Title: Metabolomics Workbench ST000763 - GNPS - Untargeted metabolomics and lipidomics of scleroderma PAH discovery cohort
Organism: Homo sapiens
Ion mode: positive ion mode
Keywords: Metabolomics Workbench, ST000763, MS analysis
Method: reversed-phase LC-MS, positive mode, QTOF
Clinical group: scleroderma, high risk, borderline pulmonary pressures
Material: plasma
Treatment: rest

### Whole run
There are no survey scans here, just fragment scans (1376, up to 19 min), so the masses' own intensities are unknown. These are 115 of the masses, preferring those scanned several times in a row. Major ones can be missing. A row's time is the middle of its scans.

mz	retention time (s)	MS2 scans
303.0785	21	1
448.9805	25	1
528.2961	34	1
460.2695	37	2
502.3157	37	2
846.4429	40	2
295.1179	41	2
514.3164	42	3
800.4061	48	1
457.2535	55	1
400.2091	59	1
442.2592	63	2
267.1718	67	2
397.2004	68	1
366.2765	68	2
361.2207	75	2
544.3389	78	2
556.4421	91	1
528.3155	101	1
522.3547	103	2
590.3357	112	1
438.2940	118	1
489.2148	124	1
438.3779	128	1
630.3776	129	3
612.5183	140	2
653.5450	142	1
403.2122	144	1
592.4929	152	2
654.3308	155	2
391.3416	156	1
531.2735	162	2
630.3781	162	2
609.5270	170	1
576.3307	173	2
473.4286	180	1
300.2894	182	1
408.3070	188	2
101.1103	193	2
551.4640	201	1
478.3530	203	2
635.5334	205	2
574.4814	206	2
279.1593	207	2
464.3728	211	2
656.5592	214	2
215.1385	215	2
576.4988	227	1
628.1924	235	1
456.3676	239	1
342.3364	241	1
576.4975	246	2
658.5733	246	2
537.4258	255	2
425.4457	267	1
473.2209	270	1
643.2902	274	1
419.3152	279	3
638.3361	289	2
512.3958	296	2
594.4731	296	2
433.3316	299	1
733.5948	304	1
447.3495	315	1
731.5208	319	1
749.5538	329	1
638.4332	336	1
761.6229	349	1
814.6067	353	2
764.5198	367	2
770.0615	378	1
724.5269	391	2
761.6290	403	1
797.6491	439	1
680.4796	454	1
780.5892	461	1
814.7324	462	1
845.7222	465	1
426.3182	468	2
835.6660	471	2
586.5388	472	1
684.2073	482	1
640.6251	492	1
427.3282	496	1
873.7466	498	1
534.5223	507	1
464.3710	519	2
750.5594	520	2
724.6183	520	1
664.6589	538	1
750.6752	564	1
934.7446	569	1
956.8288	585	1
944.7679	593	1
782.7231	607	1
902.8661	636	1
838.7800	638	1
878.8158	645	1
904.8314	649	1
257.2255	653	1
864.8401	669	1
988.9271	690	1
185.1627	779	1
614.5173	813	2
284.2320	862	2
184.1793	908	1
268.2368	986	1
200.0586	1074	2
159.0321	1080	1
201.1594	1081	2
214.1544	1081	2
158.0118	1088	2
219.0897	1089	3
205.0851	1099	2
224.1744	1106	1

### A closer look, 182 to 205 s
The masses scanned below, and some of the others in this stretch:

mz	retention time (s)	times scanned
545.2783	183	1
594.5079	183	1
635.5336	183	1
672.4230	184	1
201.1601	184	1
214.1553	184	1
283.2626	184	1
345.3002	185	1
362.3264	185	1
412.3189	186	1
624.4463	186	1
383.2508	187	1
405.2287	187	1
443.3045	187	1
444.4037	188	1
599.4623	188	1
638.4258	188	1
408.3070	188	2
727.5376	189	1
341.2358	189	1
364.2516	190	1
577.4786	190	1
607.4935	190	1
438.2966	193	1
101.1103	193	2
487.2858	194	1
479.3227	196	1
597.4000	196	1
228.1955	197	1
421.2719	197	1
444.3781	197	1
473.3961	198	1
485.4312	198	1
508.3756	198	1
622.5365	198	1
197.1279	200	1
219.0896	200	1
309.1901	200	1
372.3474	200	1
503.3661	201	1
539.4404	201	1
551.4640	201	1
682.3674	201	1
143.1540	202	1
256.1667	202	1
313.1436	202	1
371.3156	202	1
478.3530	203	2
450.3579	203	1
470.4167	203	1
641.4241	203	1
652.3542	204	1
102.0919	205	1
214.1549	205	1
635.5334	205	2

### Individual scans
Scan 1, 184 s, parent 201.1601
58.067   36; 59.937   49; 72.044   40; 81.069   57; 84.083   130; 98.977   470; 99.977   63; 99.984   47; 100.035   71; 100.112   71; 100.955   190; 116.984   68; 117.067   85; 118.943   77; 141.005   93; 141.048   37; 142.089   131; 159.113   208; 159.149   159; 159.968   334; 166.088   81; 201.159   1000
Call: Precursor loses C2H2O to 159.149, C3H6 to 159.113. Small ions: 100.112 C6H14N+, 72.044 C3H6NO+.

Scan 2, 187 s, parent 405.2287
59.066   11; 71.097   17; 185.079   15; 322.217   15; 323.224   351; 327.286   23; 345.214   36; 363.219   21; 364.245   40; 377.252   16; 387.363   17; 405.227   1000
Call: Formula candidates: C24H29N4O2+, score 0.14.

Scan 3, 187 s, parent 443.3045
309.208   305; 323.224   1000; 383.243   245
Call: Formula candidates: C30H39N2O+, score 0.47.

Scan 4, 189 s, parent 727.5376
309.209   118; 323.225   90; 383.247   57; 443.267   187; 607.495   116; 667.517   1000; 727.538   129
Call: Precursor loses C2H4O2 to 667.517. Formula candidates: C40H76N2O7P+, score 0.29.

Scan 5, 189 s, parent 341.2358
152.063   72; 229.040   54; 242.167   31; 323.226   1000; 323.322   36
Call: Reads as calcium adduct ion (CaC18H37O3+).

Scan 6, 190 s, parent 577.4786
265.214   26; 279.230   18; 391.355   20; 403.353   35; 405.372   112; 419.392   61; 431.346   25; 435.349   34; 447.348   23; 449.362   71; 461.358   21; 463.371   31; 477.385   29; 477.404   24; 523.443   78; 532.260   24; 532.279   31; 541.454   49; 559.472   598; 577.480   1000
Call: Ion C36H65O5+, likely [M+H]+ of C36H64O5; structure open. A better scan would help confirm this.
Peak formulas, by exact mass: 577.480 precursor; 559.472 C36H63O4+ loss of H2O; 449.362 C28H49O4+ loss of C8H16O; 435.349 C27H47O4+ loss of C9H18O; 405.372 C27H49O2+ loss of C9H16O3

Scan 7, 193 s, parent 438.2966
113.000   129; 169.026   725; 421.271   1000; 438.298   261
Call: Precursor loses NH3 to 421.271. Formula candidates: C21H45NO6P+, score 0.79. Under C21H45NO6P+: fragment formulas: 421.271 C21H42O6P+, 169.026 C4H10O5P+, 113.000 CH6O4P+.

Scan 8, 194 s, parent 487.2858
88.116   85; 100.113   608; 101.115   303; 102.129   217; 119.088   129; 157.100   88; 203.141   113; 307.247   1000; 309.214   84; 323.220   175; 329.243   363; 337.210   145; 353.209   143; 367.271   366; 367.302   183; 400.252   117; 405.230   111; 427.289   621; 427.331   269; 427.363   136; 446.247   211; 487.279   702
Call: Small ions: 100.113 C6H14N+.

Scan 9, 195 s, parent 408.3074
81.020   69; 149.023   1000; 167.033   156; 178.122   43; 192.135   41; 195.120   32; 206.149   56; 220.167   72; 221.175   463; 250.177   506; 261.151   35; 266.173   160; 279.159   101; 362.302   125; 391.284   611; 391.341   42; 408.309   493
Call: Ion C24H42NO4+, likely [M+NH4]+ of C24H38O4; structure open.
Peak formulas, by exact mass: 408.309 precursor; 391.284 C24H39O4+ loss of NH3; 279.159 C16H23O4+ loss of C8H19N; 221.175 C11H25O4+ loss of C13H17N; 178.122 C11H16NO+; 167.033 C8H7O4+; 149.023 C8H5O3+

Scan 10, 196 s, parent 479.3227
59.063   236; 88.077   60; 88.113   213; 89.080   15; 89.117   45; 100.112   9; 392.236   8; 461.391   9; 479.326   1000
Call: Small ions: 88.113 C5H14N+, 88.077 C4H10NO+.

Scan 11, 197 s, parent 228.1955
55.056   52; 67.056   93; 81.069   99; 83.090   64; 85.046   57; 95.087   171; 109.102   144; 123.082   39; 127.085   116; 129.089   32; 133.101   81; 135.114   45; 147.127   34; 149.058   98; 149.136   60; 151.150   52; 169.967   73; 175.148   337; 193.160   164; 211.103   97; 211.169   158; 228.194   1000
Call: Precursor loses NH3 to 211.169. Small ions: 109.102 C8H13+, 81.069 C6H9+.

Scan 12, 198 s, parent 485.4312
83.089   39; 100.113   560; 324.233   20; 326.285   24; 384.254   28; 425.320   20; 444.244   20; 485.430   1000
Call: Best ion formula, uncertain: C28H57N2O4+. A better scan would help confirm this.
Peak formulas, by exact mass: 485.430 precursor; 100.113 C6H14N+

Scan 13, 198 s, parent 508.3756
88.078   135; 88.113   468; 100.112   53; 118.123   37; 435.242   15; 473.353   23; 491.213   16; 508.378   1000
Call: Best ion formula, uncertain: C28H55KNO4+. This ion alone may not settle the call.
Peak formulas, by exact mass: 508.378 precursor; 118.123 C6H16NO+; 100.112 C6H14N+; 88.113 C5H14N+

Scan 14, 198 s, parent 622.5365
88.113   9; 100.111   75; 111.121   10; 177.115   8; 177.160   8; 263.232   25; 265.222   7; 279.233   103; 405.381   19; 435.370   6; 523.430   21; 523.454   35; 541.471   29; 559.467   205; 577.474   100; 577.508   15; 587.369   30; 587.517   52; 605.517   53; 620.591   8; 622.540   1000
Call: Best ion formula, uncertain: C38H72NO5+. A better scan would help confirm this.

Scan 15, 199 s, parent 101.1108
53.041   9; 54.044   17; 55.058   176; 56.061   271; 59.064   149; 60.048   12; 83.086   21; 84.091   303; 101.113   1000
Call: Precursor loses C3H6 to 59.064.

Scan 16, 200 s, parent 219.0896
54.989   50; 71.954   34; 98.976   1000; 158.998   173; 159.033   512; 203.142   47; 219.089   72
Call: Likely metal adduct ion.

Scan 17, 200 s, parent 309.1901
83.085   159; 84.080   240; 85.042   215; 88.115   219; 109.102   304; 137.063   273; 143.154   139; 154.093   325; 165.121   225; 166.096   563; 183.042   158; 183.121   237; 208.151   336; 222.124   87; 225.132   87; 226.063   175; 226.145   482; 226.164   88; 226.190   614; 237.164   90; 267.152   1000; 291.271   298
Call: Small ions: 143.154 C8H19N2+, 109.102 C8H13+, 83.085 C6H11+.

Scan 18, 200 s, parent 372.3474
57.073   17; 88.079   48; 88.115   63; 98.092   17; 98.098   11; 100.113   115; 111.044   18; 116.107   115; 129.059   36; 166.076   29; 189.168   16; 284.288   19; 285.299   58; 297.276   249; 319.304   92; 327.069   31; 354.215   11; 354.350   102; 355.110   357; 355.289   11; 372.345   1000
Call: Best ion formula, uncertain: C22H46NO3+. A better scan would help confirm this.

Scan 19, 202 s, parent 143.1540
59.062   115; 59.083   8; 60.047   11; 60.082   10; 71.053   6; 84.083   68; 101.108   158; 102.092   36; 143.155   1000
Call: Ion C8H19N2+, likely [M+H]+ of C8H18N2; structure open.

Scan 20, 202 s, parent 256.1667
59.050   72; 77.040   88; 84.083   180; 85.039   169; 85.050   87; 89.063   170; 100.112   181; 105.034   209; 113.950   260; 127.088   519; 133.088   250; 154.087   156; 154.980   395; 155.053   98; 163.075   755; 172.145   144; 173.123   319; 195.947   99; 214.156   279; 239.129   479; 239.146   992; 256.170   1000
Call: Precursor loses C2H2O to 214.156. Small ions: 154.087 C8H12NO2+, 100.112 C6H14N+, 85.039 C3H5N2O+, 77.040 C6H5+.

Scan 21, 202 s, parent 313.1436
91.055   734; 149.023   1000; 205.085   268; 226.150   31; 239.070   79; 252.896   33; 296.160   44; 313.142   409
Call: [M+H]+ of C19H20O4; probably Benzyl butyl phthalate, CCCCOC(=O)c1ccccc1C(=O)OCc1ccccc1 or a near isomer. A better scan would help confirm this.
Peak formulas, by exact mass: 313.142 precursor; 239.070 C15H11O3+ loss of C4H10O; 205.085 C12H13O3+ loss of C7H8O; 149.023 C8H5O3+ loss of C11H16O

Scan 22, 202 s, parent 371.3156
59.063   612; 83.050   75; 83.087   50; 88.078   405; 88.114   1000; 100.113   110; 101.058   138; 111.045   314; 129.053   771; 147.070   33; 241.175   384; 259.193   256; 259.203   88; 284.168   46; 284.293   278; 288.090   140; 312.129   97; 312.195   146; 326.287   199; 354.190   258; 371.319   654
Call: Small ions: 111.045 C6H7O2+, 100.113 C6H14N+.

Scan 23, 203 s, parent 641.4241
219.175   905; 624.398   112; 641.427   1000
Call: Precursor loses NH3 to 624.398. Formula candidates: C36H57N4O6+, score 0.29; C30H61N2O12+, score 0.13.

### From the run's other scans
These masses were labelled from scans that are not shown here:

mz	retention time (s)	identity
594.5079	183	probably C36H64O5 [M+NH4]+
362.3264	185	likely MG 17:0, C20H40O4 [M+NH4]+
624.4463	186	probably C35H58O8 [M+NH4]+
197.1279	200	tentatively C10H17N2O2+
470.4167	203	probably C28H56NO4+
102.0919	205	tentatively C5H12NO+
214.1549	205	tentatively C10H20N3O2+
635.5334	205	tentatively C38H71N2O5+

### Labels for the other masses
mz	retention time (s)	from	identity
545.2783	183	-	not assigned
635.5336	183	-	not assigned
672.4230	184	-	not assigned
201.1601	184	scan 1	not assigned
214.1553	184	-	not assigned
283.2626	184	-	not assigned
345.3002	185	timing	probably [M+H]+ of the molecule that gives 362.3264 (likely MG 17:0)
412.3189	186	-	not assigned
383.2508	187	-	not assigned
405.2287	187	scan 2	not assigned
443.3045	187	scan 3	not assigned
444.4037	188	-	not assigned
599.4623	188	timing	probably [M+Na]+ of the molecule that gives 577.4786 (C36H64O5)
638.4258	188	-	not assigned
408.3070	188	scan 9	probably C24H38O4 [M+NH4]+
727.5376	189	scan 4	not assigned
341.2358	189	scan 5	probably a calcium adduct ion
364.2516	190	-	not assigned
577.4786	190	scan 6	probably C36H64O5 [M+H]+
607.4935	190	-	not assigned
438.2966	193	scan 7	not assigned
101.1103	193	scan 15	not assigned
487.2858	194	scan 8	not assigned
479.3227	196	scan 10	not assigned
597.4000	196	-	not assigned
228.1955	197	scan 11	not assigned
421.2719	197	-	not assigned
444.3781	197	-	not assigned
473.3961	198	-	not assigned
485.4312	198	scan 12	tentatively C28H57N2O4+
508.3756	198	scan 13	tentatively C28H55KNO4+
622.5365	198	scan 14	tentatively C38H72NO5+
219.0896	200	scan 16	probably a metal adduct ion
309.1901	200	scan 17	not assigned
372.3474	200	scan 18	tentatively C22H46NO3+
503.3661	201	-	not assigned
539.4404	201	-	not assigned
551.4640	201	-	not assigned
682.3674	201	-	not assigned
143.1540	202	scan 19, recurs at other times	probably C8H18N2 [M+H]+ (perhaps background, or a peak's tail)
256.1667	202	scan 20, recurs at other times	not assigned (perhaps background, or a peak's tail)
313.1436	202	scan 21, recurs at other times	likely Benzyl butyl phthalate or an isomer, C19H20O4 [M+H]+, usually a lab contaminant (perhaps background, or a peak's tail)
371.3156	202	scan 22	not assigned
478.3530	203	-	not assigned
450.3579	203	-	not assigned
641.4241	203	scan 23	not assigned
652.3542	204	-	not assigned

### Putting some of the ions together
- At 185 s, 2 masses probably come from one molecule, likely MG 17:0 (C20H40O4): 362.3264 [M+NH4]+ and 345.3002 [M+H]+.
- At 190 s, 2 masses probably come from one molecule, C36H64O5: 577.4786 [M+H]+ and 599.4623 [M+Na]+.